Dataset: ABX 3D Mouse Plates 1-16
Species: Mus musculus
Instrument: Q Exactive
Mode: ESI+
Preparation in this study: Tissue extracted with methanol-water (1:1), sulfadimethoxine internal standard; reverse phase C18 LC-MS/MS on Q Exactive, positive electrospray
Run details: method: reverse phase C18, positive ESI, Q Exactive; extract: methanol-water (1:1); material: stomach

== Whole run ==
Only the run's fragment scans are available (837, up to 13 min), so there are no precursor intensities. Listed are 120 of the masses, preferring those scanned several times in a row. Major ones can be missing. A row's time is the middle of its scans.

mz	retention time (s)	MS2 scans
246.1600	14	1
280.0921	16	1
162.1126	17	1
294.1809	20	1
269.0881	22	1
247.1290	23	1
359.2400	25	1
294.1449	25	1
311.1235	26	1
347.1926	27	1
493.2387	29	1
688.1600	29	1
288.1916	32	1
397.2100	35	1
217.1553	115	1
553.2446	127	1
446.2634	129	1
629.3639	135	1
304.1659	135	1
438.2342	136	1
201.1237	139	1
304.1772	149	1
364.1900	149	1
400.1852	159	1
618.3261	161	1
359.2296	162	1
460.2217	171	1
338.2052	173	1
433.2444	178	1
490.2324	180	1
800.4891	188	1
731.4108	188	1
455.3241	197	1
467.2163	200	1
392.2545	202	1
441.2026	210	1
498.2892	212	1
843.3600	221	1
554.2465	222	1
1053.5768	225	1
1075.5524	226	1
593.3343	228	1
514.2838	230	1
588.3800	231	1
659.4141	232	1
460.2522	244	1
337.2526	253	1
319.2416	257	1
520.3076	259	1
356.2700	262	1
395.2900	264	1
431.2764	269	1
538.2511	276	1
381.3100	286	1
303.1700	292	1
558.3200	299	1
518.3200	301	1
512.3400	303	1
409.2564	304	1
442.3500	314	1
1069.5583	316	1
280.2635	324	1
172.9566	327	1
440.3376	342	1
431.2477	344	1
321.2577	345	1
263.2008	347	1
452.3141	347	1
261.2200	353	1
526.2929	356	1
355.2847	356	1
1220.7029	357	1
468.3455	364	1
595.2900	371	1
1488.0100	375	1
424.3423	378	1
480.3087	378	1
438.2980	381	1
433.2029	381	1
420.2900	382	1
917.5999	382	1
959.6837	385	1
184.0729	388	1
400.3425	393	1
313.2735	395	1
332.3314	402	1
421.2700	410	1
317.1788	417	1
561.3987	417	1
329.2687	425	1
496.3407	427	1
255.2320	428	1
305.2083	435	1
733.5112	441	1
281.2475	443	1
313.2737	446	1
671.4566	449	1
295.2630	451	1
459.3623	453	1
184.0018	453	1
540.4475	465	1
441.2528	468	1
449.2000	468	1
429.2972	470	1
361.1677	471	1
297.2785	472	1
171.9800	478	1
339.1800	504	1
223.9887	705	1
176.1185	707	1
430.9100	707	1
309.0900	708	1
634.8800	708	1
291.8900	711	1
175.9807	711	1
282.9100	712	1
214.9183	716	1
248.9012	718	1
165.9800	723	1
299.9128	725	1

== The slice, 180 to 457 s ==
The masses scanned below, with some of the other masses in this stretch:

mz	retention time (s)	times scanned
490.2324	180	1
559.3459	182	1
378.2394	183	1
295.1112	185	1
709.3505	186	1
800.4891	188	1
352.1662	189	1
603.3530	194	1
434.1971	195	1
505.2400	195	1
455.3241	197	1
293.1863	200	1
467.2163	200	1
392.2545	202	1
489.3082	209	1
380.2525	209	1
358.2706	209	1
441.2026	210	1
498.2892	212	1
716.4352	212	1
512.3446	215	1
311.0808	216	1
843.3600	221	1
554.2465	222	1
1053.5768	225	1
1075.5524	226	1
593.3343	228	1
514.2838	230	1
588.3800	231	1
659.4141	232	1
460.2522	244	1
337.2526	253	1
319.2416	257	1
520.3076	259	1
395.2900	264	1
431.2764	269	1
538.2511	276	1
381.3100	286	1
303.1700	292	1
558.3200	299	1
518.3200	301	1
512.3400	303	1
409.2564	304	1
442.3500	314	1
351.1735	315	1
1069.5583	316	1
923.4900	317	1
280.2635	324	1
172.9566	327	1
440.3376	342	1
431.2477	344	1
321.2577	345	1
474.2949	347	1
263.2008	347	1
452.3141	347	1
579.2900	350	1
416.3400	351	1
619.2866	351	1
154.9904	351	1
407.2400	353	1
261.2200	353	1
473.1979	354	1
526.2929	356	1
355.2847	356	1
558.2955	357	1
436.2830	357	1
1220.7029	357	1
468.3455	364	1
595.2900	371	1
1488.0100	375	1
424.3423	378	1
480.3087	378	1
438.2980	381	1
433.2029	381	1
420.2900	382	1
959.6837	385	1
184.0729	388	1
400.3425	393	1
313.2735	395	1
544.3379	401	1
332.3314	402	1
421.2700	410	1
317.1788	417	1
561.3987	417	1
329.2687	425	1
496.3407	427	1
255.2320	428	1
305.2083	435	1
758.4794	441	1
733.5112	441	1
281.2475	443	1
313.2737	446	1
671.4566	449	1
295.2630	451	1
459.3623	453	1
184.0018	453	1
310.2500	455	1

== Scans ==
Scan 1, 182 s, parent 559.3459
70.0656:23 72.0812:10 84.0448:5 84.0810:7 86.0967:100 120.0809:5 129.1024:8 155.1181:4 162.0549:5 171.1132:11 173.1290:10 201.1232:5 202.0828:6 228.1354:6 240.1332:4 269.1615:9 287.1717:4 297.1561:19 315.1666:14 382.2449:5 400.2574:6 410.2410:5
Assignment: Likely formula C25H46N6O8 ([M+H]+, ion C25H47N6O8+). Confidence 0.98. Likely class: Carboxylic acids and derivatives.
Peaks: m/z 70.0656 C4H8N+; m/z 72.0812 C4H10N+; m/z 84.0448 C4H6NO+; m/z 84.0810 C5H10N+; m/z 86.0967 C5H12N+; m/z 120.0809 C8H10N+; m/z 129.1024 C6H13N2O+; m/z 155.1181 C8H15N2O+; m/z 162.0549 C9H8NO2+; m/z 171.1132 C8H15N2O2+; m/z 173.1290 C8H17N2O2+; m/z 201.1232 C9H17N2O3+; m/z 202.0828 C7H12N3O4+; m/z 228.1354 C10H18N3O3+; m/z 269.1615 C12H21N4O3+; m/z 287.1717 C12H23N4O4+; m/z 297.1561 C13H21N4O4+; m/z 315.1666 C13H23N4O5+; m/z 410.2410 C19H32N5O5+ loss of C6H15NO3

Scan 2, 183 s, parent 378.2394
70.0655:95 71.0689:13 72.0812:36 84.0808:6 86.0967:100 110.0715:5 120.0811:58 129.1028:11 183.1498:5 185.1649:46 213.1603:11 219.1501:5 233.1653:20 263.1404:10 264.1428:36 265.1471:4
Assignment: Likely formula C20H31N3O4 ([M+H]+, ion C20H32N3O4+). Confidence 0.96.
Peaks: m/z 70.0655 C4H8N+; m/z 72.0812 C4H10N+; m/z 84.0808 C5H10N+; m/z 86.0967 C5H12N+; m/z 110.0715 C5H8N3+; m/z 120.0811 C8H10N+; m/z 129.1028 C6H13N2O+; m/z 183.1498 C10H19N2O+ loss of C10H13NO3; m/z 185.1649 C10H21N2O+ loss of C10H11NO3; m/z 213.1603 C11H21N2O2+ loss of C9H11NO2; m/z 219.1501 C13H19N2O+ loss of C7H13NO3; m/z 233.1653 C14H21N2O+ loss of C6H11NO3; m/z 263.1404 C14H19N2O3+ loss of C6H13NO
Structure candidates for C20H31N3O4 [M+H]+, most likely first: Ile-Phe-Val, CCC(C)C(N)C(=O)NC(Cc1ccccc1)C(=O)NC(C(=O)O)C(C)C (0.23); Leu-Phe-Val, CC(C)CC(N)C(=O)NC(Cc1ccccc1)C(=O)NC(C(=O)O)C(C)C (0.05); Leu-Val-Phe, CC(C)CC(N)C(=O)NC(C(=O)NC(Cc1ccccc1)C(=O)O)C(C)C (0.04); something else (0.68)

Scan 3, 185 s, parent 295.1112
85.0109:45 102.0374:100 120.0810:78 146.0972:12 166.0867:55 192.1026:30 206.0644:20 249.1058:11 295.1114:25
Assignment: Likely formula C14H18N2O3S ([M+H]+, ion C14H19N2O3S+). Confidence 0.92. Likely class: Carboxylic acids and derivatives.
Peaks: m/z 85.0109 C4H5S+; m/z 102.0374 C4H8NS+ loss of C10H11NO3; m/z 120.0810 C8H10N+ loss of C6H9NO3S; m/z 146.0972 C10H12N+ loss of C4H7NO3S; m/z 166.0867 C9H12NO2+ loss of C5H7NOS; m/z 192.1026 C11H14NO2+ loss of C3H5NOS; m/z 206.0644 C11H12NOS+ loss of C3H7NO2; m/z 249.1058 C13H17N2OS+ loss of CH2O2; m/z 295.1114 precursor
Structure candidates for C14H18N2O3S [M+H]+, most likely first: CC1NC(C(=O)NC(Cc2ccccc2)C(=O)O)CS1 (0.20); something else (0.80)

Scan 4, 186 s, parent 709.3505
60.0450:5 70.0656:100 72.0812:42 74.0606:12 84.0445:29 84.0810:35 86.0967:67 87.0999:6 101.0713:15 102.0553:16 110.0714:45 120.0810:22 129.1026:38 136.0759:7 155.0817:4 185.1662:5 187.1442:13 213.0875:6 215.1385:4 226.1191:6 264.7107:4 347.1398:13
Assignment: Ion formula probably C34H50N6NaO9+. This ion alone may not settle the call. Confidence 0.60.
Peaks: m/z 60.0450 C2H6NO+; m/z 70.0656 C4H8N+; m/z 72.0812 C4H10N+; m/z 74.0606 C3H8NO+; m/z 84.0445 C4H6NO+; m/z 84.0810 C5H10N+; m/z 86.0967 C5H12N+; m/z 101.0713 C4H9N2O+; m/z 102.0553 C4H8NO2+; m/z 110.0714 C5H8N3+; m/z 120.0810 C8H10N+; m/z 129.1026 C6H13N2O+; m/z 136.0759 C8H10NO+; m/z 155.0817 C7H11N2O2+; m/z 187.1442 C9H19N2O2+; m/z 213.0875 C9H13N2O4+; m/z 215.1385 C10H19N2O3+; m/z 226.1191 C10H16N3O3+; m/z 347.1398 C21H19N2O3+

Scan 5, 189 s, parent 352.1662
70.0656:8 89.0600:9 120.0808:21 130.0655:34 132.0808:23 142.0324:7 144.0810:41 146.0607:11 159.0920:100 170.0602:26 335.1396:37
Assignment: Trp-Phe, C20H21N3O3, [M+H]+, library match (level 2). SMILES NC(Cc1c[nH]c2ccccc12)C(=O)NC(Cc1ccccc1)C(=O)O. Class: Organic acids and derivatives > Carboxylic acids and derivatives.
Peaks: m/z 120.0808 C8H10N+ phenylalanine immonium; m/z 130.0655 C9H8N+ indolylmethyl (quinolinium); m/z 132.0808 C9H10N+; m/z 144.0810 C10H10N+; m/z 146.0607 C9H8NO+; m/z 159.0920 C10H11N2+ tryptophan immonium; m/z 170.0602 C11H8NO+ loss of C9H14N2O2; m/z 335.1396 C20H19N2O3+ loss of NH3

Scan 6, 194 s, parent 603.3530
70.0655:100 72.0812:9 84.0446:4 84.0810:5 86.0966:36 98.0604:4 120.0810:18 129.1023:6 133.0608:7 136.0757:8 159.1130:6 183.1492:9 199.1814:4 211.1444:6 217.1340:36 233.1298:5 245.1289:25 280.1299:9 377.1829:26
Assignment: Likely formula C30H46N6O7 ([M+H]+, ion C30H47N6O7+). Confidence 0.92. Likely class: Polypeptides.
Peaks: m/z 70.0655 C4H8N+; m/z 72.0812 C4H10N+; m/z 84.0446 C4H6NO+; m/z 84.0810 C5H10N+; m/z 86.0966 C5H12N+; m/z 98.0604 C5H8NO+; m/z 120.0810 C8H10N+; m/z 129.1023 C6H13N2O+; m/z 133.0608 C4H9N2O3+; m/z 136.0757 C8H10NO+; m/z 159.1130 C7H15N2O2+; m/z 183.1492 C10H19N2O+; m/z 199.1814 C11H23N2O+; m/z 211.1444 C11H19N2O2+; m/z 217.1340 C13H17N2O+; m/z 233.1298 C13H17N2O2+; m/z 245.1289 C14H17N2O2+; m/z 280.1299 C13H18N3O4+; m/z 377.1829 C18H25N4O5+

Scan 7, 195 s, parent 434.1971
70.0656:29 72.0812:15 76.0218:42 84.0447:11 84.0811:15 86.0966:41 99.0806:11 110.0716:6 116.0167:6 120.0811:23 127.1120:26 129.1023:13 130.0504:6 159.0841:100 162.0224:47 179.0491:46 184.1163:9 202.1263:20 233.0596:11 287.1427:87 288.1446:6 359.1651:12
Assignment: Likely formula C18H31N3O7S ([M+H]+, ion C18H32N3O7S+). Confidence 0.96. Likely class: Carboxylic acids and derivatives.
Peaks: m/z 70.0656 C4H8N+; m/z 72.0812 C4H10N+; m/z 76.0218 C2H6NS+; m/z 84.0447 C4H6NO+; m/z 84.0811 C5H10N+; m/z 86.0966 C5H12N+; m/z 99.0806 C6H11O+; m/z 110.0716 C5H8N3+; m/z 116.0167 C4H6NOS+; m/z 120.0811 C8H10N+; m/z 127.1120 C8H15O+; m/z 129.1023 C6H13N2O+; m/z 130.0504 C5H8NO3+; m/z 159.0841 C8H15OS+; m/z 162.0224 C5H8NO3S+; m/z 184.1163 C10H18NS+; m/z 202.1263 C10H20NOS+; m/z 287.1427 C13H23N2O3S+ loss of C5H9NO4; m/z 359.1651 C16H27N2O5S+ loss of C2H5NO2
Structure candidates for C18H31N3O7S [M+H]+, most likely first: CCCCCC(=O)CCSCC(NC(=O)CCC(N)C(=O)O)C(=O)NCC(=O)O (in silico) (0.21); something else (0.79)

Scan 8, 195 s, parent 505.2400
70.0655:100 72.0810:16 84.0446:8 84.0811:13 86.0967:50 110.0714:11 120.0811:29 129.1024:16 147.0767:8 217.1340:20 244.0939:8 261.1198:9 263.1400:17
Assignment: The ion is C23H33N6O7+. Confidence 1.00. Likely class: Polypeptides.
Peaks: m/z 70.0655 C4H8N+; m/z 72.0810 C4H10N+; m/z 84.0446 C4H6NO+; m/z 84.0811 C5H10N+; m/z 86.0967 C5H12N+; m/z 110.0714 C5H8N3+; m/z 120.0811 C8H10N+; m/z 129.1024 C6H13N2O+; m/z 147.0767 C5H11N2O3+; m/z 217.1340 C13H17N2O+; m/z 244.0939 C9H14N3O5+; m/z 261.1198 C9H17N4O5+; m/z 263.1400 C14H19N2O3+

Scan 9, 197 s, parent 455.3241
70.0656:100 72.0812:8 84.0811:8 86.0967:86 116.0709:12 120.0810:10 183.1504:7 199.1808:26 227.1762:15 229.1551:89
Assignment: The ion is C23H43N4O5+. Confidence 1.00. Likely class: Polypeptides.
Peaks: m/z 70.0656 C4H8N+; m/z 72.0812 C4H10N+; m/z 84.0811 C5H10N+; m/z 86.0967 C5H12N+; m/z 116.0709 C5H10NO2+; m/z 120.0810 C8H10N+; m/z 183.1504 C10H19N2O+; m/z 199.1808 C11H23N2O+; m/z 227.1762 C12H23N2O2+; m/z 229.1551 C11H21N2O3+

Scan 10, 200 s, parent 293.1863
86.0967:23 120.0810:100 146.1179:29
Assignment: Likely formula C16H24N2O3 ([M+H]+, ion C16H25N2O3+). Confidence 0.99. Likely class: Carboxylic acids and derivatives.
Peaks: m/z 86.0967 C5H12N+; m/z 120.0810 C8H10N+ loss of C8H15NO3; m/z 146.1179 C7H16NO2+ loss of C9H9NO
Structure candidates for C16H24N2O3 [M+H]+, most likely first: COC(=O)C(CC(C)C)NC(=O)C(N)Cc1ccccc1 (0.46); COC(=O)C(Cc1ccccc1)NC(=O)C(N)CC(C)C (0.07); CCC(C)C(NC(=O)C(N)Cc1ccccc1)C(=O)OC (in silico) (0.03); something else (0.44)

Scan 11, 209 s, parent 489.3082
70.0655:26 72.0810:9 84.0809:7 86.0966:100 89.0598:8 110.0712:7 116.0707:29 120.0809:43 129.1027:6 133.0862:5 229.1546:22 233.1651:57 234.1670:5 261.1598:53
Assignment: Likely formula C26H40N4O5 ([M+H]+, ion C26H41N4O5+). Confidence 0.98. Likely class: Polypeptides.
Peaks: m/z 70.0655 C4H8N+; m/z 72.0810 C4H10N+; m/z 84.0809 C5H10N+; m/z 86.0966 C5H12N+; m/z 110.0712 C5H8N3+; m/z 116.0707 C5H10NO2+; m/z 120.0809 C8H10N+; m/z 129.1027 C6H13N2O+; m/z 229.1546 C11H21N2O3+; m/z 233.1651 C14H21N2O+; m/z 261.1598 C15H21N2O2+
Structure candidates for C26H40N4O5 [M+H]+, most likely first: CCC(C)C(N)C(=O)NC(Cc1ccccc1)C(=O)NC(C(=O)N1CCCC1C(=O)O)C(C)CC (in silico) (0.09); CCC(C)C(N)C(=O)NC(Cc1ccccc1)C(=O)NC(CC(C)C)C(=O)N1CCCC1C(=O)O (in silico) (0.03); CCC(C)C(NC(=O)C(Cc1ccccc1)NC(=O)C(N)CC(C)C)C(=O)N1CCCC1C(=O)O (in silico) (0.03); something else (0.85)

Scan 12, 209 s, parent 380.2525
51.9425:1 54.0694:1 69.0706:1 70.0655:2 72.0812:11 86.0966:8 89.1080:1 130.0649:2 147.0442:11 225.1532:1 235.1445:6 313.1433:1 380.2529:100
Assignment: Likely formula C18H35N3O4 ([M+Na]+, ion C18H35N3NaO4+). Confidence 0.93. Likely class: Polypeptides. This ion alone may not settle the call.
Peaks: m/z 69.0706 C5H9+; m/z 70.0655 C4H8N+; m/z 72.0812 C4H10N+; m/z 86.0966 C5H12N+; m/z 89.1080 C4H13N2+; m/z 130.0649 C9H8N+; m/z 147.0442 C9H7O2+; m/z 380.2529 precursor

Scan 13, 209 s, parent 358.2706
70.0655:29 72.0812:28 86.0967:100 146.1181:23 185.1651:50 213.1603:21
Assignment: Appears at about the same time as scan 12, and together they fit one molecule, C18H35N3O4, as [M+Na]+ there and [M+H]+ here. So this ion is probably C18H36N3O4+.
Peaks: m/z 70.0655 C4H8N+; m/z 72.0812 C4H10N+; m/z 86.0967 C5H12N+; m/z 146.1181 C7H16NO2+; m/z 185.1651 C10H21N2O+ loss of C8H15NO3

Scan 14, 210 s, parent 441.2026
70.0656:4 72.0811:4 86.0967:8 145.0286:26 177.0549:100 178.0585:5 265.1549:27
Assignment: [M+H]+ of C24H28N2O6. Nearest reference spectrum Diferuloyl putrescine, c1(OC)cc(C=CC(=O)NCCCCNC(=O)C=Cc2ccc(O)c(OC)c2)ccc1O; the fit is partial, so an isomer is as likely. Class: Benzenoids / Phenols.
Peaks: m/z 145.0286 C9H5O2+; m/z 177.0549 C10H9O3+; m/z 265.1549 C14H21N2O3+ loss of C10H8O3

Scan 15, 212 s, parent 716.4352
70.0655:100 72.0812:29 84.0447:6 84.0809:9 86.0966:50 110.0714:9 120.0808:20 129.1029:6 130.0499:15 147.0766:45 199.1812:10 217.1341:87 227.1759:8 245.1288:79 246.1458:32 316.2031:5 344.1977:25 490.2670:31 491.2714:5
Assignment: Likely formula C36H57N7O8 ([M+H]+, ion C36H58N7O8+). Confidence 0.93. Likely class: Polypeptides.
Peaks: m/z 70.0655 C4H8N+; m/z 72.0812 C4H10N+; m/z 84.0447 C4H6NO+; m/z 84.0809 C5H10N+; m/z 86.0966 C5H12N+; m/z 110.0714 C5H8N3+; m/z 120.0808 C8H10N+; m/z 129.1029 C6H13N2O+; m/z 130.0499 C5H8NO3+; m/z 147.0766 C5H11N2O3+; m/z 199.1812 C11H23N2O+; m/z 217.1341 C13H17N2O+; m/z 227.1759 C12H23N2O2+; m/z 245.1288 C14H17N2O2+; m/z 316.2031 C18H26N3O2+; m/z 344.1977 C19H26N3O3+; m/z 490.2670 C24H36N5O6+

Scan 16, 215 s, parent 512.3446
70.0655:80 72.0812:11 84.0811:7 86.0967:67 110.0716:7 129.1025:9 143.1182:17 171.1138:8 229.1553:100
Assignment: The ion is C25H46N5O6+. Confidence 0.99.
Peaks: m/z 70.0655 C4H8N+; m/z 72.0812 C4H10N+; m/z 84.0811 C5H10N+; m/z 86.0967 C5H12N+; m/z 110.0716 C5H8N3+; m/z 129.1025 C6H13N2O+; m/z 143.1182 C7H15N2O+; m/z 171.1138 C8H15N2O2+; m/z 229.1553 C11H21N2O3+

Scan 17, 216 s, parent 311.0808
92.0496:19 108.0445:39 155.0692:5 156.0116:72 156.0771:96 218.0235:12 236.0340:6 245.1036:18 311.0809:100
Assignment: [M+H]+, C12H14N4O4S, COc1cc(NS(=O)(=O)c2ccc(N)cc2)nc(OC)n1, Sulfadimethoxine [level 2] The spectrum does not separate it from Sulfadoxine (COc1ncnc(NS(=O)(=O)c2ccc(N)cc2)c1OC). Class: Benzenoids / Benzene and substituted derivatives.
Peaks: m/z 92.0496 C6H6N+; m/z 108.0445 C6H6NO+; m/z 156.0116 C6H6NO2S+ loss of C6H9N3O2; m/z 156.0771 C6H10N3O2+ loss of C6H5NO2S; m/z 218.0235 C6H8N3O4S+ loss of C6H7N; m/z 245.1036 C12H13N4O2+ loss of H2O2S; m/z 311.0809 precursor

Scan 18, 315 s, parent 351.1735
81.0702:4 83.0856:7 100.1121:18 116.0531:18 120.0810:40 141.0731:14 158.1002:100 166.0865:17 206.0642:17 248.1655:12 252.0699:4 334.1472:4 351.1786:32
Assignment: C18H27N2O3S+ fits the precursor's mass; [M+H]+ of C18H26N2O3S. Structure not assigned.
Peaks: m/z 81.0702 C6H9+; m/z 83.0856 C6H11+; m/z 100.1121 C6H14N+; m/z 116.0531 C5H10NS+; m/z 120.0810 C8H10N+; m/z 141.0731 C8H13S+; m/z 158.1002 C8H16NS+ loss of C10H11NO3; m/z 166.0865 C9H12NO2+ loss of C9H15NOS; m/z 206.0642 C11H12NOS+ loss of C7H15NO2; m/z 248.1655 C15H22NO2+ loss of C3H5NOS; m/z 252.0699 C12H14NO3S+ loss of C6H13N; m/z 334.1472 C18H24NO3S+ loss of NH3

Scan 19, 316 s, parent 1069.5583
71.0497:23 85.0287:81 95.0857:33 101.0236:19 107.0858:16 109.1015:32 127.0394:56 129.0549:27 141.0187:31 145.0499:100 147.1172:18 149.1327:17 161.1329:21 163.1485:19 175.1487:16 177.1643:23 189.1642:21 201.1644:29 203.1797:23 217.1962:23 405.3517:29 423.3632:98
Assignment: Low-mass fragments fit 163.1485 C12H19+, 161.1329 C12H17+, 149.1327 C11H17+, 147.1172 C11H15+, 145.0499 C6H9O4+, 141.0187 C6H5O4+, 129.0549 C6H9O3+, 127.0394 C6H7O3+, 109.1015 C8H13+, 107.0858 C8H11+, 101.0236 C4H5O3+, 95.0857 C7H11+, 85.0287 C4H5O2+, 71.0497 C4H7O+. No confident formula. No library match.

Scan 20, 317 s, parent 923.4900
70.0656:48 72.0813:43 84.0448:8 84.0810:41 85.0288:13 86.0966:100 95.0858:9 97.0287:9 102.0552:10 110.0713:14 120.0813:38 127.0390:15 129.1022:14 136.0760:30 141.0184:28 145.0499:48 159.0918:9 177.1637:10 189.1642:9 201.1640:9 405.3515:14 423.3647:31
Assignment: Low-mass fragments fit 159.0918 C10H11N2+, 145.0499 C6H9O4+, 141.0184 C6H5O4+, 136.0760 C8H10NO+, 129.1022 C6H13N2O+, 127.0390 C6H7O3+, 120.0813 C8H10N+, 110.0713 C5H8N3+, 102.0552 C4H8NO2+, 97.0287 C5H5O2+, 95.0858 C7H11+, 86.0966 C5H12N+, 85.0288 C4H5O2+, 84.0810 C5H10N+, 84.0448 C4H6NO+, 72.0813 C4H10N+, 70.0656 C4H8N+. No confident formula. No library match.

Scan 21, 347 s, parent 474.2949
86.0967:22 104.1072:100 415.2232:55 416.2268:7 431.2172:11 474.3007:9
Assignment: A weak lead: LPC O-14:1, C22H46NO6P, [M+Na]+. Confidence 0.65.
Peaks: m/z 86.0967 C5H12N+; m/z 104.1072 C5H14NO+; m/z 415.2232 C19H37NaO6P+ loss of C3H9N; m/z 474.3007 precursor

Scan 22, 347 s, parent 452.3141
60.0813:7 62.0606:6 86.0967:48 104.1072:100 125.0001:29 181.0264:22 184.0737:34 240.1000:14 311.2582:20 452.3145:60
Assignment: Appears at about the same time as scan 21, and together they fit one molecule, C22H46NO6P, as [M+Na]+ there and [M+H]+ here. So this ion is probably C22H47NO6P+.
Peaks: m/z 60.0813 C3H10N+; m/z 62.0606 C2H8NO+; m/z 86.0967 C5H12N+; m/z 104.1072 C5H14NO+; m/z 125.0001 C2H6O4P+; m/z 181.0264 C5H10O5P+; m/z 184.0737 C5H15NO4P+; m/z 240.1000 C8H19NO5P+; m/z 311.2582 C19H35O3+; m/z 452.3145 precursor

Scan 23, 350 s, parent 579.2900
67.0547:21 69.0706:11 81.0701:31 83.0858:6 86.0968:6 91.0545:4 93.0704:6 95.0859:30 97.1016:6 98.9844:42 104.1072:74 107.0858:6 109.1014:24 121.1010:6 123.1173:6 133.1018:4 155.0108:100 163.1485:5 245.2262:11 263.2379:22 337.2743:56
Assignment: A weak lead: LPI 18:2, C27H49O12P, [M+H-H2O]+. Confidence 0.57.
Peaks: m/z 67.0547 C5H7+; m/z 69.0706 C5H9+; m/z 81.0701 C6H9+; m/z 83.0858 C6H11+; m/z 91.0545 C7H7+; m/z 93.0704 C7H9+; m/z 95.0859 C7H11+; m/z 97.1016 C7H13+; m/z 98.9844 H4O4P+; m/z 107.0858 C8H11+; m/z 109.1014 C8H13+; m/z 121.1010 C9H13+; m/z 123.1173 C9H15+; m/z 133.1018 C10H13+; m/z 155.0108 C3H8O5P+; m/z 163.1485 C12H19+; m/z 245.2262 C18H29+; m/z 263.2379 C18H31O+; m/z 337.2743 C21H37O3+

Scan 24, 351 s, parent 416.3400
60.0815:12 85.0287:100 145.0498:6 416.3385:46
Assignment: Low-mass fragments fit 145.0498 C6H9O4+, 85.0287 C4H5O2+, 60.0815 C3H10N+. No confident formula. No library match.

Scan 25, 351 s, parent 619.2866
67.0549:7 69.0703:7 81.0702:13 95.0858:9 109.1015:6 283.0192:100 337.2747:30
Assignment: [M+Na]+ of LPI 18:2, C27H49O12P. Confidence 0.91.
Peaks: m/z 67.0549 C5H7+; m/z 69.0703 C5H9+; m/z 81.0702 C6H9+; m/z 95.0858 C7H11+; m/z 109.1015 C8H13+; m/z 283.0192 C6H13NaO9P+; m/z 337.2747 C21H37O3+

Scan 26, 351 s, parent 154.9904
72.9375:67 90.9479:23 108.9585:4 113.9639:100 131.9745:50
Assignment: Likely inorganic or metal-containing ion. Confidence 0.80.

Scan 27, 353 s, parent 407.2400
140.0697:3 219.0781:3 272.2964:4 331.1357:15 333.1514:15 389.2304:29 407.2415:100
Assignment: The ion is C21H36NaO6+. This scan alone may not settle the call.

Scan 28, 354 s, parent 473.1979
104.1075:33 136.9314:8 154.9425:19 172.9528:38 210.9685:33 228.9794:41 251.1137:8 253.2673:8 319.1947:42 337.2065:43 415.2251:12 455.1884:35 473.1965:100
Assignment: Precursor loses H2O to 455.1884. Low-mass fragments fit 104.1075 C5H14NO+. No confident formula. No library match.

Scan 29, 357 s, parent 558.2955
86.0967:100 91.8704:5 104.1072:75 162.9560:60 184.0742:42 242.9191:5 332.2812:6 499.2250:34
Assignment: Probably LPC 18:2, C26H50NO7P, as [M+K]+. Confidence 0.81.
Peaks: m/z 86.0967 C5H12N+; m/z 104.1072 C5H14NO+; m/z 162.9560 C2H5KO4P+; m/z 332.2812 C18H38NO4+; m/z 499.2250 C23H41KO7P+ loss of C3H9N

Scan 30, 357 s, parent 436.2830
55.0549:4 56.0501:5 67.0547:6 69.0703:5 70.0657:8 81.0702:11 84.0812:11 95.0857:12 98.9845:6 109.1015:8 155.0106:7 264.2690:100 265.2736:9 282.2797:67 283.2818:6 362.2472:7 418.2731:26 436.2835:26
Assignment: A weak lead: LPE O-16:2, C21H42NO6P, [M+H]+. Confidence 0.70.
Peaks: m/z 55.0549 C4H7+; m/z 56.0501 C3H6N+; m/z 67.0547 C5H7+; m/z 69.0703 C5H9+; m/z 70.0657 C4H8N+; m/z 81.0702 C6H9+; m/z 84.0812 C5H10N+; m/z 95.0857 C7H11+; m/z 98.9845 H4O4P+; m/z 109.1015 C8H13+; m/z 155.0106 C3H8O5P+; m/z 264.2690 C18H34N+ loss of C3H9O6P; m/z 282.2797 C18H36NO+ loss of C3H7O5P; m/z 362.2472 C18H37NO4P+ loss of C3H6O2; m/z 418.2731 C21H41NO5P+ loss of H2O; m/z 436.2835 precursor

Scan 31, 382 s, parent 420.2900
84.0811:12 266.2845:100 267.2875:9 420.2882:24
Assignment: Level 4: C28H38NO2+.
Peaks: m/z 84.0811 C5H10N+; m/z 420.2882 precursor

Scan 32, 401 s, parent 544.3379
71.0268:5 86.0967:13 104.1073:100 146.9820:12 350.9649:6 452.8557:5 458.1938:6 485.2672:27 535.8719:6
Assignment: [M+Na]+ of LPC 18:1, C26H52NO7P. This ion alone may not settle the call. Confidence 0.91.
Peaks: m/z 86.0967 C5H12N+; m/z 104.1073 C5H14NO+; m/z 146.9820 C2H5NaO4P+

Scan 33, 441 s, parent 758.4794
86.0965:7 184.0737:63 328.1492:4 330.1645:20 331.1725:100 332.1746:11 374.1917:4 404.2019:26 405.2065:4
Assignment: Precursor ion composition C43H69NO8P+; no structure assigned.
Peaks: m/z 86.0965 C5H12N+; m/z 184.0737 C5H15NO4P+; m/z 374.1917 C28H24N+; m/z 404.2019 C29H26NO+

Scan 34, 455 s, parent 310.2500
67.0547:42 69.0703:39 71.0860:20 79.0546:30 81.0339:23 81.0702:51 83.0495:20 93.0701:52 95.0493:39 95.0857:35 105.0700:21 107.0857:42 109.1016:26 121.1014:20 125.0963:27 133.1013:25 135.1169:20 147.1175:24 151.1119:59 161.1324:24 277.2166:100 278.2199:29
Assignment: Low-mass fragments fit 161.1324 C12H17+, 151.1119 C10H15O+, 147.1175 C11H15+, 135.1169 C10H15+, 133.1013 C10H13+, 125.0963 C8H13O+, 121.1014 C9H13+, 109.1016 C8H13+, 107.0857 C8H11+, 105.0700 C8H9+, 95.0857 C7H11+, 95.0493 C6H7O+, 93.0701 C7H9+, 83.0495 C5H7O+, 81.0702 C6H9+, 81.0339 C5H5O+, 79.0546 C6H7+, 71.0860 C5H11+, 69.0703 C5H9+, 67.0547 C5H7+. No confident formula. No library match.

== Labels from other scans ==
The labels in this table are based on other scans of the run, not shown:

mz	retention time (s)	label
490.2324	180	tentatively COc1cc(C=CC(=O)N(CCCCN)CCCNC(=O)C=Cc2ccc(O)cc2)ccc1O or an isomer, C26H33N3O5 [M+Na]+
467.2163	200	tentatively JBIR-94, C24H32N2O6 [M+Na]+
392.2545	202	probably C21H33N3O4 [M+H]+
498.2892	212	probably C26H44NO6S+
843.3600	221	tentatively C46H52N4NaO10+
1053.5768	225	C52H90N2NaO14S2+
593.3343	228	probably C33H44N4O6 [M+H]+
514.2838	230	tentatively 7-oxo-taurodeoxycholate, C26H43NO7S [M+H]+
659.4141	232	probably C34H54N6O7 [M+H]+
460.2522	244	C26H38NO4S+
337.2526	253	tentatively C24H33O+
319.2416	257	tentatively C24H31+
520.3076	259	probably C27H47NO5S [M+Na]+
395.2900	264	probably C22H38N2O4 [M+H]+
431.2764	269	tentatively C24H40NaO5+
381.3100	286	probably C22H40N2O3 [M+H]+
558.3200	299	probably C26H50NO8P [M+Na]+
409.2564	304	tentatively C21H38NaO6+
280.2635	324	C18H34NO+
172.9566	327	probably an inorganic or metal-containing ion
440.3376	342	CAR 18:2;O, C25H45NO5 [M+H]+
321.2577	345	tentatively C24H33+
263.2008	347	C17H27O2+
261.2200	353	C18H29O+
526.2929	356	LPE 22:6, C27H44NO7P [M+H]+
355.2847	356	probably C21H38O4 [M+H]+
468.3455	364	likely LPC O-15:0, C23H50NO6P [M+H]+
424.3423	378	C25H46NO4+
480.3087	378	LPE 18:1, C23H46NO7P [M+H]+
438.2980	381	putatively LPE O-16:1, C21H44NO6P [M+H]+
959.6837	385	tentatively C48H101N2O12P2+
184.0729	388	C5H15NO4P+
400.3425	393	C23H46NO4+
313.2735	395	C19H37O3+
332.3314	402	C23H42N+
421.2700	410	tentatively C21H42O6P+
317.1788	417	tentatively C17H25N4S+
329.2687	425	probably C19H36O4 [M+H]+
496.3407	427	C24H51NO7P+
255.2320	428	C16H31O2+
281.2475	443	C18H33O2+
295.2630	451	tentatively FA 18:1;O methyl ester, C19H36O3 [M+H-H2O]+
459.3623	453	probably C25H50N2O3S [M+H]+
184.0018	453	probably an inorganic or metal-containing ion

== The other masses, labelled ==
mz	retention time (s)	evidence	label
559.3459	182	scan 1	probably C25H46N6O8 [M+H]+
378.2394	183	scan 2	probably C20H31N3O4 [M+H]+
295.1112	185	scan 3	probably C14H18N2O3S [M+H]+
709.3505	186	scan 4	tentatively C34H50N6NaO9+
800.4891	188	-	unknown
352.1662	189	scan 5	putatively Trp-Phe, C20H21N3O3 [M+H]+
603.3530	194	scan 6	probably C30H46N6O7 [M+H]+
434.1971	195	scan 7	probably C18H31N3O7S [M+H]+
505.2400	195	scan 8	C23H33N6O7+
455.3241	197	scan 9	C23H43N4O5+
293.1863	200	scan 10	probably C16H24N2O3 [M+H]+
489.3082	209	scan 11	probably C26H40N4O5 [M+H]+
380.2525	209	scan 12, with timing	probably [M+Na]+ of the molecule that gives 358.2706 (C18H35N3O4)
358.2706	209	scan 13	probably C18H35N3O4 [M+H]+
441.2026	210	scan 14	tentatively Diferuloyl putrescine or an isomer, C24H28N2O6 [M+H]+
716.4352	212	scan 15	probably C36H57N7O8 [M+H]+
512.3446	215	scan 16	C25H46N5O6+
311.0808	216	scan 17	putatively Sulfadimethoxine or an isomer, C12H14N4O4S [M+H]+, often an added standard
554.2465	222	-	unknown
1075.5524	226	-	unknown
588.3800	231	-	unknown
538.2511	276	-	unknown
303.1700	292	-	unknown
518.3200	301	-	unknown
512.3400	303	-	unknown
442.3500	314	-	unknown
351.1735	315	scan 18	probably C18H26N2O3S [M+H]+
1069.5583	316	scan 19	unknown
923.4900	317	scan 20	unknown
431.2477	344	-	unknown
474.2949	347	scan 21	tentatively LPC O-14:1, C22H46NO6P [M+Na]+
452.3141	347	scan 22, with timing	probably [M+H]+ of the molecule that gives 474.2949 (tentatively LPC O-14:1)
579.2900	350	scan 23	tentatively LPI 18:2, C27H49O12P [M+H-H2O]+
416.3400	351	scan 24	unknown
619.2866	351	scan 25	LPI 18:2, C27H49O12P [M+Na]+
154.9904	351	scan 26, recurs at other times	probably an inorganic or metal-containing ion (perhaps background, or a peak's tail)
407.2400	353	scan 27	probably C21H36NaO6+
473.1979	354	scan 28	unknown
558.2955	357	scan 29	likely LPC 18:2, C26H50NO7P [M+K]+
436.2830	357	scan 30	tentatively LPE O-16:2, C21H42NO6P [M+H]+
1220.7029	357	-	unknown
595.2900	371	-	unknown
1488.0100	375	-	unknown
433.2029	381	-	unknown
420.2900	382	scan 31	C28H38NO2+
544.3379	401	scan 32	likely LPC 18:1, C26H52NO7P [M+Na]+
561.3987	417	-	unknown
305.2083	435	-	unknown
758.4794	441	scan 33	C43H69NO8P+
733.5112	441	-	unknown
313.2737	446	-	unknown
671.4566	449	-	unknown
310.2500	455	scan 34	unknown

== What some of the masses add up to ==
- At 209 s, 2 masses probably come from one molecule, C18H35N3O4: 358.2706 [M+H]+ and 380.2525 [M+Na]+.
- At 347 s, 2 masses probably come from one molecule, tentatively LPC O-14:1 (C22H46NO6P): 474.2949 [M+Na]+ and 452.3141 [M+H]+.